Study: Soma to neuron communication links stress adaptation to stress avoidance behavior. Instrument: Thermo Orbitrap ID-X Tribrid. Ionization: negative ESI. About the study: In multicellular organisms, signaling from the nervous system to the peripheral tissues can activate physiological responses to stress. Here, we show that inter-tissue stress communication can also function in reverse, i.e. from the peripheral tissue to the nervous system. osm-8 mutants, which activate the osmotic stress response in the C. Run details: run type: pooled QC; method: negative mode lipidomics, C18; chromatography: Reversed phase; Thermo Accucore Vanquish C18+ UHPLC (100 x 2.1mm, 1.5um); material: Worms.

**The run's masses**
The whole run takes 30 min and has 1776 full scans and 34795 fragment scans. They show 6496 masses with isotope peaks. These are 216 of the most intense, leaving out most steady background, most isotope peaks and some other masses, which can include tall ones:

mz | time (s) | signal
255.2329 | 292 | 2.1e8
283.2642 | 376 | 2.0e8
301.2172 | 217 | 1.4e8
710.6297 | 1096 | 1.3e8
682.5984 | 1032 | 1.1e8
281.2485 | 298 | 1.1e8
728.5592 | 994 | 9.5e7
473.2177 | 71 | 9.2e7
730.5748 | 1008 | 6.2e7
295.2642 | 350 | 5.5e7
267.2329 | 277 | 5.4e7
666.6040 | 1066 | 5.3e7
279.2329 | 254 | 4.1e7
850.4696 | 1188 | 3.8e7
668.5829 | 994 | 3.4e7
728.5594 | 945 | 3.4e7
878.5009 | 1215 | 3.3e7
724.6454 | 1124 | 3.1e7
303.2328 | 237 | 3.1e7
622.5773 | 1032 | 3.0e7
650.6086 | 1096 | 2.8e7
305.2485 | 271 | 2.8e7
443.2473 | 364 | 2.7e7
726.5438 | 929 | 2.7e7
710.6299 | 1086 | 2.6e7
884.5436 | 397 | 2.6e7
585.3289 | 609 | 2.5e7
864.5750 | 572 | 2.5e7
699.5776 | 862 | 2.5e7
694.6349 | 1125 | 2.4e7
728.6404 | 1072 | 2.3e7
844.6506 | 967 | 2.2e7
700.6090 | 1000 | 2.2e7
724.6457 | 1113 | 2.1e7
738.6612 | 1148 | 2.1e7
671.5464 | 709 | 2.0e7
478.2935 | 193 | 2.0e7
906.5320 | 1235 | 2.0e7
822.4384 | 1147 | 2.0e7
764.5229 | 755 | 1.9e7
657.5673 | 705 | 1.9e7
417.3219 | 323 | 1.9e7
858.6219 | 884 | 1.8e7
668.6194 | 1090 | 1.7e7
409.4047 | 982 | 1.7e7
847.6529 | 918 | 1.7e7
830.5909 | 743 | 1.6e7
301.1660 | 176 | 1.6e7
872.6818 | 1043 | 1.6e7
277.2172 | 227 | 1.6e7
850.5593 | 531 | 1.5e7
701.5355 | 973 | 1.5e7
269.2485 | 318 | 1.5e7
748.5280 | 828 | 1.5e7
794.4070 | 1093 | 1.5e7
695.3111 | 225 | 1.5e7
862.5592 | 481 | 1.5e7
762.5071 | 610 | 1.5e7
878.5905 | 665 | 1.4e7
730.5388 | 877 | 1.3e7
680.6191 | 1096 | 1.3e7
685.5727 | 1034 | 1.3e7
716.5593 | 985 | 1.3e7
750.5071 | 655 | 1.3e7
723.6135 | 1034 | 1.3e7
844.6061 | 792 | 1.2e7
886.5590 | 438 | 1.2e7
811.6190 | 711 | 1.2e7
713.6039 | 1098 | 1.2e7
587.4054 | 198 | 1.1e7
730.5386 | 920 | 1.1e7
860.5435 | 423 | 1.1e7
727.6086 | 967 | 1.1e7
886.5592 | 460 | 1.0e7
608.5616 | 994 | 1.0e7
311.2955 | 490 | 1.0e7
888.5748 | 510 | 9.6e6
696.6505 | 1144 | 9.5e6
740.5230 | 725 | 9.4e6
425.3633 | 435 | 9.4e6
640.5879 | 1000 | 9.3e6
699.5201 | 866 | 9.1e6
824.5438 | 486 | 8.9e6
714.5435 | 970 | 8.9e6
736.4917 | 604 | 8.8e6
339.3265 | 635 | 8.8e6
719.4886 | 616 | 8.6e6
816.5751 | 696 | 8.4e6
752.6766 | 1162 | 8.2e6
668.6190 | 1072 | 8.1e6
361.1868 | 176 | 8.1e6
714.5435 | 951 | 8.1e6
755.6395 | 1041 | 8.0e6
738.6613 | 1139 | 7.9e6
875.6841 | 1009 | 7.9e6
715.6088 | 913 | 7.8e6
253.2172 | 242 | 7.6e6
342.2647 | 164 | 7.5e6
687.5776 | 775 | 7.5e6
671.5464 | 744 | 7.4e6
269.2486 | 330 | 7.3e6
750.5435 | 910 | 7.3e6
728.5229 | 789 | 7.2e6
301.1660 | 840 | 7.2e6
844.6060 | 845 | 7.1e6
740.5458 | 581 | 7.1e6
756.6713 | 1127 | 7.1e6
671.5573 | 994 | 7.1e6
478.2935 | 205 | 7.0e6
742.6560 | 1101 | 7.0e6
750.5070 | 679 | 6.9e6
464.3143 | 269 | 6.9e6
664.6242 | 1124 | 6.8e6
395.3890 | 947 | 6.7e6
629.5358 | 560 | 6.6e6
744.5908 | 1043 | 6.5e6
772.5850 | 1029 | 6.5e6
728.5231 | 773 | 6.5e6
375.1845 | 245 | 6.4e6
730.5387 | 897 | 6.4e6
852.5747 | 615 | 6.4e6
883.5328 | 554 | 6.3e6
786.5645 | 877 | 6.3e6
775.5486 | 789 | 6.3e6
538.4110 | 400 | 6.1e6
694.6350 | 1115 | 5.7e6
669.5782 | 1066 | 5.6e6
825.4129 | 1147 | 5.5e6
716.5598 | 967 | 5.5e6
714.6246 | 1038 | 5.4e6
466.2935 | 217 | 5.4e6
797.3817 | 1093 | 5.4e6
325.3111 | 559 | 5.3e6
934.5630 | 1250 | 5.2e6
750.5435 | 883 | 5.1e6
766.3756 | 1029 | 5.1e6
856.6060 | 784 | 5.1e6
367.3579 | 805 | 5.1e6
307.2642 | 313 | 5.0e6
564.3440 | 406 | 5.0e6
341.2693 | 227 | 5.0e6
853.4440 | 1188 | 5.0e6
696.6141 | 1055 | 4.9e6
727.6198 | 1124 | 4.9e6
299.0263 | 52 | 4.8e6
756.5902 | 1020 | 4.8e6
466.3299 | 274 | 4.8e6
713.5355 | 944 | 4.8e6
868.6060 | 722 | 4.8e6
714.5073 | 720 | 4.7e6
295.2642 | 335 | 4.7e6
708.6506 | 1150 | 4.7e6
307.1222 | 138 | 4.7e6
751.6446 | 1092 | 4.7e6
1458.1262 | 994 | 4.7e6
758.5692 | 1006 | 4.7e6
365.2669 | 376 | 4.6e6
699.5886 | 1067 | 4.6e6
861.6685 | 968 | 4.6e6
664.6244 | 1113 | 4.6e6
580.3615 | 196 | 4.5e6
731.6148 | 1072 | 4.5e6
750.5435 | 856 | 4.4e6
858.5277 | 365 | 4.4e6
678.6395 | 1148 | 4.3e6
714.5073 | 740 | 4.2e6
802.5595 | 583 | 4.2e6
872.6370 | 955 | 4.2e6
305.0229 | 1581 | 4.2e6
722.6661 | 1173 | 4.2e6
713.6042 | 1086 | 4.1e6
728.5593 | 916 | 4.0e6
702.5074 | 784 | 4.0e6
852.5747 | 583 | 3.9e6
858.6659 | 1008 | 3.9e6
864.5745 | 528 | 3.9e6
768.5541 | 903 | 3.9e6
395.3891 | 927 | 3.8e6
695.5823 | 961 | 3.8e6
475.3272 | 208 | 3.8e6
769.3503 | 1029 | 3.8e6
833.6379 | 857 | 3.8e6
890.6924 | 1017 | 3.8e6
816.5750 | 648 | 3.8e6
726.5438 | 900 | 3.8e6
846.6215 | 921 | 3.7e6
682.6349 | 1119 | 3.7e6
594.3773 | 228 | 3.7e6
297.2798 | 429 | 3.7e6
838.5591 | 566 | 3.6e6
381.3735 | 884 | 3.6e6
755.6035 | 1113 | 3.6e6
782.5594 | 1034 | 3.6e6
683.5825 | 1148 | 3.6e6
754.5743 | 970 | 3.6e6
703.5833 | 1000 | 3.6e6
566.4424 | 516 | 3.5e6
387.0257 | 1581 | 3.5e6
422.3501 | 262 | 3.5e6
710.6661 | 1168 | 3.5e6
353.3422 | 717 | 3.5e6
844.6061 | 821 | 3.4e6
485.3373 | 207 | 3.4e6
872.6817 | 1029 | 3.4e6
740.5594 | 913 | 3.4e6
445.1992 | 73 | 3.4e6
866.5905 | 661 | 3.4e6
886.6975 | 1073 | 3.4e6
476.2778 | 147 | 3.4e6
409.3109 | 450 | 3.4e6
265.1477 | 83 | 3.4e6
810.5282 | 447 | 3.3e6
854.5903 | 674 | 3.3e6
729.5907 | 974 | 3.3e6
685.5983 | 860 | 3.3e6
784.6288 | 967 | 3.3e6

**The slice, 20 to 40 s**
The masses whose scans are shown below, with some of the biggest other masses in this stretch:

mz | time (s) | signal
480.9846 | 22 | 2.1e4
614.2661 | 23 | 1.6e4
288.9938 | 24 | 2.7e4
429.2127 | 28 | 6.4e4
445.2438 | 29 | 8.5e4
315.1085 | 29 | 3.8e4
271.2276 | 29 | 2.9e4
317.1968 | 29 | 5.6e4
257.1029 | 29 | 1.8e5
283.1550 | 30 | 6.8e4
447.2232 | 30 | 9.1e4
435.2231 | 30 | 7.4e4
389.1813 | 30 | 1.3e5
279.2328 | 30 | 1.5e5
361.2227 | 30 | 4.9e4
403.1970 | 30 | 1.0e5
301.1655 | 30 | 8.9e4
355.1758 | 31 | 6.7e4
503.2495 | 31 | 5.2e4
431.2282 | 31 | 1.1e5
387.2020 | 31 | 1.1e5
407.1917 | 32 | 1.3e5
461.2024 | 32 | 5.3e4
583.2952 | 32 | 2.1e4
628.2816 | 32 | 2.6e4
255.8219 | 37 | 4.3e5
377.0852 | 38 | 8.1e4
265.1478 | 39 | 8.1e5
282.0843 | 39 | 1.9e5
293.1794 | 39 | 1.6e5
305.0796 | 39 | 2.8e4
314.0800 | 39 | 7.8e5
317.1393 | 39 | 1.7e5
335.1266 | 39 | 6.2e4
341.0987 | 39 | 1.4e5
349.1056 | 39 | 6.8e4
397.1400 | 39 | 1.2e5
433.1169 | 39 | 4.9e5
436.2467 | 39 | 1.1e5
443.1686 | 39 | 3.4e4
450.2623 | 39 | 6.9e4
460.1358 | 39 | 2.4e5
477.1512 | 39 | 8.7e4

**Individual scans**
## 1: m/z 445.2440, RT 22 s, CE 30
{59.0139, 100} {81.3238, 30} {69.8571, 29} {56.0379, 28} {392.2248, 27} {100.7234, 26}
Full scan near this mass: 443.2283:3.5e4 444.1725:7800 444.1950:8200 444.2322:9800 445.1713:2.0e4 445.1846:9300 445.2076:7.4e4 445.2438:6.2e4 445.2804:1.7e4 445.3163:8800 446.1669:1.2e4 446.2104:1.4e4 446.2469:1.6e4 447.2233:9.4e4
Tentative composition C22H37O9-. A better scan would help confirm this. Some main peaks are unassigned, so the spectrum may be mixed. The spectrum may be mixed.

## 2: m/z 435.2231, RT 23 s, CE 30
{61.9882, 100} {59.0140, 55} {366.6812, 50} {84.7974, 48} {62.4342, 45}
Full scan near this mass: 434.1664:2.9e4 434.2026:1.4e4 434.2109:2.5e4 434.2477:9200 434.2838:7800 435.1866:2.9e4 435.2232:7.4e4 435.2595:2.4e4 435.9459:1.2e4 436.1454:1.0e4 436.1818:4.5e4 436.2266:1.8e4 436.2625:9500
Tentative composition C20H35O10-. A better scan would help confirm this. Some main peaks are unassigned, so the spectrum may be mixed. The spectrum may be mixed.

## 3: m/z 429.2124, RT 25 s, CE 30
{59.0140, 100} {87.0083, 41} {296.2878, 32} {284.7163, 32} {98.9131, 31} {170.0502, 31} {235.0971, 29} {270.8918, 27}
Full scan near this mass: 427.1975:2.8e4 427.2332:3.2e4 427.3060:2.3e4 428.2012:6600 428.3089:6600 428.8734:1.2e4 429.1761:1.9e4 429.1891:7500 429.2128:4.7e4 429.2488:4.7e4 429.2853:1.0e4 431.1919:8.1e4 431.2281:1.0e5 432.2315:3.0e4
Tentative composition C21H33O9-. A better scan would help confirm this. Confidence 0.88. The spectrum may be mixed.
Fragment ions:
- 59.0140 = C2H3O2-
- 87.0083 = C3H3O3-
- 235.0971 = C13H15O4-

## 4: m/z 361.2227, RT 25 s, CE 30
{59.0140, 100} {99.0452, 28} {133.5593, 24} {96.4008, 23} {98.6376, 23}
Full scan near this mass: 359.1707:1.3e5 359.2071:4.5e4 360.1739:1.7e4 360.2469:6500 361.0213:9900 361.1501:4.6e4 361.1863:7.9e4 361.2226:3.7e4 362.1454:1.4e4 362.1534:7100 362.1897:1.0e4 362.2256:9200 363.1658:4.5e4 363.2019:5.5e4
The ion is C18H33O7-. Confidence 0.97. The spectrum may be mixed.
Fragment ions:
- 59.0140 = C2H3O2-
- 99.0452 = C5H7O2-

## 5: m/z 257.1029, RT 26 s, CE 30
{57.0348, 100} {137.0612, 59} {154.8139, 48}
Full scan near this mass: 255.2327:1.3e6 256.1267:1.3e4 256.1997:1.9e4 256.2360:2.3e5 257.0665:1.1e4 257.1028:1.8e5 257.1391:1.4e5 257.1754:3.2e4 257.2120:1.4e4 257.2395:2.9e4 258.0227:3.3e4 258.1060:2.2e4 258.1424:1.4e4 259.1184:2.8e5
The ion is C12H17O6-. Confidence 0.98.
Fragment ions:
- 57.0348 = C3H5O-
- 137.0612 = C8H9O2-

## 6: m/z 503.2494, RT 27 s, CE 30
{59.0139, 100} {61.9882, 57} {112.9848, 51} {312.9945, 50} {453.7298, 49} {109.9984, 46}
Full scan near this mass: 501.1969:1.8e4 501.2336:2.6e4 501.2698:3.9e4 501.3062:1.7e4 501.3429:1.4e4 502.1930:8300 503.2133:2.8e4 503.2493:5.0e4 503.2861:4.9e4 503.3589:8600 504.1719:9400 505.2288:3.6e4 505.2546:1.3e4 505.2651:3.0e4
Tentative composition C24H39O11-. This ion alone may not settle the call. Some main peaks are unassigned, so the spectrum may be mixed. The spectrum may be mixed.

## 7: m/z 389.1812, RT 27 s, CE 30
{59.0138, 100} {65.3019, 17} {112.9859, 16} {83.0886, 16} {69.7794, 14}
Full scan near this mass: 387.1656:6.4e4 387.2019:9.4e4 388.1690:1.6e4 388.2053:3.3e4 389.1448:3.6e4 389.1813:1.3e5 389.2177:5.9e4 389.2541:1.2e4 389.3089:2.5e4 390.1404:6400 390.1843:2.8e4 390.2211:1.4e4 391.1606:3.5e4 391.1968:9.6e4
Tentative composition C18H29O9-. Confidence 0.87.
Fragment ions:
- 59.0138 = C2H3O2-

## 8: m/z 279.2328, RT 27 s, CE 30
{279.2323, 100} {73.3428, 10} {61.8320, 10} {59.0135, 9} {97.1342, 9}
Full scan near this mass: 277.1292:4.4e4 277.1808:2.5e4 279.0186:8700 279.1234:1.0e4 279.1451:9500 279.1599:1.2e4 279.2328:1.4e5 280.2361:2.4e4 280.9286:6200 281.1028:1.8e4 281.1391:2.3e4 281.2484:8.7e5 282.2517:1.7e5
The ion is C18H31O2-. A better scan would help confirm this.

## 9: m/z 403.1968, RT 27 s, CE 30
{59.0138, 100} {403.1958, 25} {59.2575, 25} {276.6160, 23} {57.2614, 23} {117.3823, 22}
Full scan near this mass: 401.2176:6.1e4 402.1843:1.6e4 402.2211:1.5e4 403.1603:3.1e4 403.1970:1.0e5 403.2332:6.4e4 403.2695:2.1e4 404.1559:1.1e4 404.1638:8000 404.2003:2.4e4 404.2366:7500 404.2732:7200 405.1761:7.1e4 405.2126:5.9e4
The ion is C19H31O9-. A better scan would help confirm this. Confidence 0.94. The spectrum may be mixed.
Fragment ions:
- 59.0138 = C2H3O2-
- 403.1958 = C19H31O9- precursor

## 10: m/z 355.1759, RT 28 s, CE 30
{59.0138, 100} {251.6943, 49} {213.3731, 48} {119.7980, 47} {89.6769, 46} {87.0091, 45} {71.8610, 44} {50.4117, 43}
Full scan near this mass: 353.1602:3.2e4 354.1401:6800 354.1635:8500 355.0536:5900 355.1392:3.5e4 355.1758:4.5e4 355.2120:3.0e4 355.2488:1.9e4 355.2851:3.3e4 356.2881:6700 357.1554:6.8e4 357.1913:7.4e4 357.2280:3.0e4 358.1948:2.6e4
Tentative composition C18H27O7-. Some main peaks are unassigned, so the spectrum may be mixed. The spectrum may be mixed.

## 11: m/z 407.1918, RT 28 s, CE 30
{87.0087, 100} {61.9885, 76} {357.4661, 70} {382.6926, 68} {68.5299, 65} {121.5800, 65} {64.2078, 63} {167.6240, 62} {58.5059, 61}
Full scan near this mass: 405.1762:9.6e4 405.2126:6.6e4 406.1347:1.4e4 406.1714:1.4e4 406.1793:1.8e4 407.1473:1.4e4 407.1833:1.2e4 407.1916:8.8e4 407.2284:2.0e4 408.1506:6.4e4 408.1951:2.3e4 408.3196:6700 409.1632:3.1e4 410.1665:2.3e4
Tentative composition C18H31O10-. Some main peaks are unassigned, so the spectrum may be mixed.

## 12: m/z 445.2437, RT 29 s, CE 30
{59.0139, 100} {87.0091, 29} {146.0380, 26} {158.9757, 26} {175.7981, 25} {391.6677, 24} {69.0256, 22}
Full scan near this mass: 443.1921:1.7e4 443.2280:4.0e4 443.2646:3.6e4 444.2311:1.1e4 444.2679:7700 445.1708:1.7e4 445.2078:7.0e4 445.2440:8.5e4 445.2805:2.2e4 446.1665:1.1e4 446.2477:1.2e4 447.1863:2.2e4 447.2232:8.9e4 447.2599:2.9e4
Tentative composition C22H37O9-. A better scan would help confirm this. Confidence 0.83. The spectrum may be mixed.
Fragment ions:
- 59.0139 = C2H3O2-
- 87.0091 = C3H3O3-
- 146.0380 = C9H6O2-•

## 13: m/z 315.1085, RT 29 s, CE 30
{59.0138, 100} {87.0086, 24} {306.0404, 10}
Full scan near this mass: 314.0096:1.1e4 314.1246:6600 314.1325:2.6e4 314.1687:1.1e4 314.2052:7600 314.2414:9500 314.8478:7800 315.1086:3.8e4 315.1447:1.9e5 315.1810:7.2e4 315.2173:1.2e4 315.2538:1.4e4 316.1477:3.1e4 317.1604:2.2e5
Tentative composition C14H19O8-. Confidence 0.62. The spectrum may be mixed.
Fragment ions:
- 59.0138 = C2H3O2-
- 87.0086 = C3H3O3-

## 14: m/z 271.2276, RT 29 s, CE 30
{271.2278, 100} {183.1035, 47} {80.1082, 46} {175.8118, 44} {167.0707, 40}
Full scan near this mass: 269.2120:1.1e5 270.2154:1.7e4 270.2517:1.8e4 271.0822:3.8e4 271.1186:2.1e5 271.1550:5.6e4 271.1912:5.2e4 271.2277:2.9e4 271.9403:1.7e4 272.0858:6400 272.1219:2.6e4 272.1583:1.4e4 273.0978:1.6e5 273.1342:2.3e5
Tentative composition C16H31O3-. The spectrum may be mixed.

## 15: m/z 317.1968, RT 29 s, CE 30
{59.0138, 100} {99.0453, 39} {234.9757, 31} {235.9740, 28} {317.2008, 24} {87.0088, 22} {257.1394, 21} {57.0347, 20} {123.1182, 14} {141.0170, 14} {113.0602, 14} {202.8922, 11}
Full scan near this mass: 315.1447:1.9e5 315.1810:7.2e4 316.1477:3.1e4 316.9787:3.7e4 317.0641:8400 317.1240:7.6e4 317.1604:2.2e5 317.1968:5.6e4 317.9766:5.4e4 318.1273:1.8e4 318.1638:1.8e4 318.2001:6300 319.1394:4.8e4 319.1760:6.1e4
Tentative composition C16H29O6-. Confidence 0.61. The spectrum may be mixed.
Fragment ions:
- 57.0347 = C3H5O-
- 59.0138 = C2H3O2-
- 87.0088 = C3H3O3-
- 99.0453 = C5H7O2-
- 113.0602 = C6H9O2-
- 123.1182 = C9H15-
- 257.1394 = C13H21O5- (C3H8O lost)
- 317.2008 = C16H29O6- precursor

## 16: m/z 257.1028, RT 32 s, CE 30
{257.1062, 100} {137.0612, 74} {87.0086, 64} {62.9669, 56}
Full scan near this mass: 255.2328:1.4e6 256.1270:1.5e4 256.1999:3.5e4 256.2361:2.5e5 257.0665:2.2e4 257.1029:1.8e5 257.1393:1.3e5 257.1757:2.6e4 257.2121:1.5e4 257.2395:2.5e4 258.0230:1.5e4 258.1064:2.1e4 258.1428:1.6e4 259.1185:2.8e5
The ion is C12H17O6-. Confidence 1.00.
Candidates for C11H16O4 [M+HCOO]-, with the chance of each:
- 3-(2-ethoxyphenoxy)propane-1,2-diol, CCOc1ccccc1OCC(O)CO, p=16%
- other, p=84%
Fragment ions:
- 87.0086 = C3H3O3-
- 137.0612 = C8H9O2-

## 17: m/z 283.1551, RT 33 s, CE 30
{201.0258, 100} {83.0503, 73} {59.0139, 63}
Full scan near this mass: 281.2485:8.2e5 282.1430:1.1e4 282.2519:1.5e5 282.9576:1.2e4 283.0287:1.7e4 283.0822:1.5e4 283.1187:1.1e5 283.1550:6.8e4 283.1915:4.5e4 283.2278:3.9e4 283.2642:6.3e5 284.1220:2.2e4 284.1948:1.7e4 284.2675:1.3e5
Tentative composition C15H23O5-. Confidence 0.71. The spectrum may be mixed.
Fragment ions:
- 59.0139 = C2H3O2-
- 83.0503 = C5H7O-

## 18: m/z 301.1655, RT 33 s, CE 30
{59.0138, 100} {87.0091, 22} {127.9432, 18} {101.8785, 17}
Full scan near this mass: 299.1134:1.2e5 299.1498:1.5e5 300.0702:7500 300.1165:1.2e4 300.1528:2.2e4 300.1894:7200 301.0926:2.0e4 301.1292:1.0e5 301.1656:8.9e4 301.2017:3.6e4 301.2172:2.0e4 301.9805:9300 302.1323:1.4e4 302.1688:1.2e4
The ion is C15H25O6-. Confidence 0.98.
Fragment ions:
- 59.0138 = C2H3O2-
- 87.0091 = C3H3O3-

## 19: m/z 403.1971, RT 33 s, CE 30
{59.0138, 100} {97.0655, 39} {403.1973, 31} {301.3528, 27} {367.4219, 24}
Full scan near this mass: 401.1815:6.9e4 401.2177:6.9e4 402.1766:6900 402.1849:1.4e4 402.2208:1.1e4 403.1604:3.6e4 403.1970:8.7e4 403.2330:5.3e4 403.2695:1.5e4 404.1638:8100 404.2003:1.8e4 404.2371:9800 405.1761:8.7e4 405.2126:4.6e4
Tentative composition C19H31O9-. Confidence 0.82. The spectrum may be mixed.
Fragment ions:
- 59.0138 = C2H3O2-
- 97.0655 = C6H9O-
- 403.1973 = C19H31O9- precursor

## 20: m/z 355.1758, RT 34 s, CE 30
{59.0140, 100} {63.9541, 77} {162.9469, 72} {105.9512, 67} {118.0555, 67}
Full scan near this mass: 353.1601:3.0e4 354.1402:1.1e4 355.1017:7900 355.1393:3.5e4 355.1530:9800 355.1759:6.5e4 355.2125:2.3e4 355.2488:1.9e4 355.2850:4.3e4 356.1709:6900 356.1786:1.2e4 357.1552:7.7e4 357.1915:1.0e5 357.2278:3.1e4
Tentative composition C18H27O7-. Some main peaks are unassigned, so the spectrum may be mixed. The spectrum may be mixed.

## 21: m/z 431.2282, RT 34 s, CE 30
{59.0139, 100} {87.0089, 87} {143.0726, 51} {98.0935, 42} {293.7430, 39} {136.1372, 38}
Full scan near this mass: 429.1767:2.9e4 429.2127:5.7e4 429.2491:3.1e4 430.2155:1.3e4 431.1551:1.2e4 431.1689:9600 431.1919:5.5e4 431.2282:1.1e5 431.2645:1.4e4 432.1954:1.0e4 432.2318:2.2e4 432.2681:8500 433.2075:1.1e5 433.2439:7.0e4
The ion is C21H35O9-. A better scan would help confirm this. Confidence 0.98.
Fragment ions:
- 59.0139 = C2H3O2-
- 87.0089 = C3H3O3-

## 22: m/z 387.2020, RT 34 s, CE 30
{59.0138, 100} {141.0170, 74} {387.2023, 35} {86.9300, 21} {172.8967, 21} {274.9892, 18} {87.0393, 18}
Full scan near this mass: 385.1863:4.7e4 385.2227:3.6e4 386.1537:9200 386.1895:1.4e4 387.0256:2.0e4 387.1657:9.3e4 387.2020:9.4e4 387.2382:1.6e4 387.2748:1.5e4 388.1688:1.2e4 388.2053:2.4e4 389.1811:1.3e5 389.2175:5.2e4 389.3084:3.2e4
Tentative composition C19H31O8-. A better scan would help confirm this. Some main peaks are unassigned, so the spectrum may be mixed. The spectrum may be mixed.

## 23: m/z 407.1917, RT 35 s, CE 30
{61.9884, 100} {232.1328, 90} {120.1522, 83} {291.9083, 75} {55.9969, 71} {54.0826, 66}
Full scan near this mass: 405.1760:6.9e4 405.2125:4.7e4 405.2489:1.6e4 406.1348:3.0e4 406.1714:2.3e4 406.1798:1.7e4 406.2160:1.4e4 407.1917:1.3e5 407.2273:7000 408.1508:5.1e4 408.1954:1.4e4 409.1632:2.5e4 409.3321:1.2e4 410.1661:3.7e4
Tentative composition C18H31O10-. A better scan would help confirm this. Some main peaks are unassigned, so the spectrum may be mixed.

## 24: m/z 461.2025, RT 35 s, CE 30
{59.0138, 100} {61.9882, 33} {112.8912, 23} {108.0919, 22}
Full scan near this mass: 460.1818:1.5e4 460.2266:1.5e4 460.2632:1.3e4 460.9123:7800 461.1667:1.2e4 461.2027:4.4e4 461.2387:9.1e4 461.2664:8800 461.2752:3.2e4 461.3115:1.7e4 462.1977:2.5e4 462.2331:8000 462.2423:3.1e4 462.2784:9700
Tentative composition C21H33O11-. A better scan would help confirm this. Confidence 0.80. The spectrum may be mixed.
Fragment ions:
- 59.0138 = C2H3O2-

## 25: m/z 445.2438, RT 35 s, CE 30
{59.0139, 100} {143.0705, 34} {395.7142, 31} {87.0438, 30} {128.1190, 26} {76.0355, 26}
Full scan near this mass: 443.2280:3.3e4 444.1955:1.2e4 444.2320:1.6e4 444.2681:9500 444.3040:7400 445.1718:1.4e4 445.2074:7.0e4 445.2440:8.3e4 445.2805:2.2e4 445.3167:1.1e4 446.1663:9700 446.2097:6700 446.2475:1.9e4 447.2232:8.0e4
Tentative composition C22H37O9-. Confidence 0.65. The spectrum may be mixed.
Fragment ions:
- 59.0139 = C2H3O2-
- 143.0705 = C7H11O3-

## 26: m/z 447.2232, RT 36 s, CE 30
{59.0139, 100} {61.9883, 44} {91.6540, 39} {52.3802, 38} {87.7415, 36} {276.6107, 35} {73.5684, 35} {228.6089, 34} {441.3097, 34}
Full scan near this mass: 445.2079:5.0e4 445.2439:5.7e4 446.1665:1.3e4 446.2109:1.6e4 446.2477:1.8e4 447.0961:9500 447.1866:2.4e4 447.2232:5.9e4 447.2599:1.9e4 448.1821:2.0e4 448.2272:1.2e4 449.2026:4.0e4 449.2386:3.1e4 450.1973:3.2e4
Tentative composition C21H35O10-. Some main peaks are unassigned, so the spectrum may be mixed.

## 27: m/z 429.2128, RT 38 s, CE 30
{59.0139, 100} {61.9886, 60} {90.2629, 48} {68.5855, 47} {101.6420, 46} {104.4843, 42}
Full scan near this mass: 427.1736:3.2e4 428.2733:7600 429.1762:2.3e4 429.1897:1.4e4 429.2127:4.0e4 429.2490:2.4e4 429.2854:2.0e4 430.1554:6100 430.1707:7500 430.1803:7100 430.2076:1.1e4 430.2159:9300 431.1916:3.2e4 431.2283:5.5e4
Tentative composition C21H33O9-. This ion alone may not settle the call. Some main peaks are unassigned, so the spectrum may be mixed. The spectrum may be mixed.

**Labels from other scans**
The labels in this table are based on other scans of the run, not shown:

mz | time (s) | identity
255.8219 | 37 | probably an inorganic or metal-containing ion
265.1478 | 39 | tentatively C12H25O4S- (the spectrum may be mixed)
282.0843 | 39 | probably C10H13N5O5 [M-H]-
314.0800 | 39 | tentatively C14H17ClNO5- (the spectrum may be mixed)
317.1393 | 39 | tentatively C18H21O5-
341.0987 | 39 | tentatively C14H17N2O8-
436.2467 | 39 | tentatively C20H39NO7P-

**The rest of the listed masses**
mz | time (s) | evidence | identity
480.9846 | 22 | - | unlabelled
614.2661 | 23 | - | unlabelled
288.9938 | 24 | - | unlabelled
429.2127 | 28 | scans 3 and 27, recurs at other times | tentatively C21H33O9- (the spectrum may be mixed) (perhaps background, or a peak's tail)
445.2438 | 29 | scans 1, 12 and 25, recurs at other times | tentatively C22H37O9- (the spectrum may be mixed) (perhaps background, or a peak's tail)
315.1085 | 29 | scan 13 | tentatively C14H19O8- (the spectrum may be mixed)
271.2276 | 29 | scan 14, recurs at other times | tentatively C16H31O3- (the spectrum may be mixed) (perhaps background, or a peak's tail)
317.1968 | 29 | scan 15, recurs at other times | tentatively C16H29O6- (the spectrum may be mixed) (perhaps background, or a peak's tail)
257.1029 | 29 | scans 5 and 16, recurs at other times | C12H17O6- (perhaps background, or a peak's tail)
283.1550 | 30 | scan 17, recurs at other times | tentatively C15H23O5- (the spectrum may be mixed) (perhaps background, or a peak's tail)
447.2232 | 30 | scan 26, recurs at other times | tentatively C21H35O10- (the spectrum may be mixed) (perhaps background, or a peak's tail)
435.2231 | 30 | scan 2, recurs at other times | tentatively C20H35O10- (the spectrum may be mixed) (perhaps background, or a peak's tail)
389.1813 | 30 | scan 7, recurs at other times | tentatively C18H29O9- (perhaps background, or a peak's tail)
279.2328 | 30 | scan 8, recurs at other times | probably C18H31O2- (perhaps background, or a peak's tail)
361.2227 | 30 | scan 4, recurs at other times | C18H33O7- (the spectrum may be mixed) (perhaps background, or a peak's tail)
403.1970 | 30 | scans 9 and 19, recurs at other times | probably C19H31O9- (the spectrum may be mixed) (perhaps background, or a peak's tail)
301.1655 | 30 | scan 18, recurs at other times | C15H25O6- (perhaps background, or a peak's tail)
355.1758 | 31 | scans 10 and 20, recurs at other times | tentatively C18H27O7- (the spectrum may be mixed) (perhaps background, or a peak's tail)
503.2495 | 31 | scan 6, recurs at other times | tentatively C24H39O11- (the spectrum may be mixed) (perhaps background, or a peak's tail)
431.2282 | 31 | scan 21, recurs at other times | probably C21H35O9- (perhaps background, or a peak's tail)
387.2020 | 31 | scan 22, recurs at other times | tentatively C19H31O8- (the spectrum may be mixed) (perhaps background, or a peak's tail)
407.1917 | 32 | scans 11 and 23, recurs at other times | tentatively C18H31O10- (the spectrum may be mixed) (perhaps background, or a peak's tail)
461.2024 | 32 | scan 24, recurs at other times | tentatively C21H33O11- (the spectrum may be mixed) (perhaps background, or a peak's tail)
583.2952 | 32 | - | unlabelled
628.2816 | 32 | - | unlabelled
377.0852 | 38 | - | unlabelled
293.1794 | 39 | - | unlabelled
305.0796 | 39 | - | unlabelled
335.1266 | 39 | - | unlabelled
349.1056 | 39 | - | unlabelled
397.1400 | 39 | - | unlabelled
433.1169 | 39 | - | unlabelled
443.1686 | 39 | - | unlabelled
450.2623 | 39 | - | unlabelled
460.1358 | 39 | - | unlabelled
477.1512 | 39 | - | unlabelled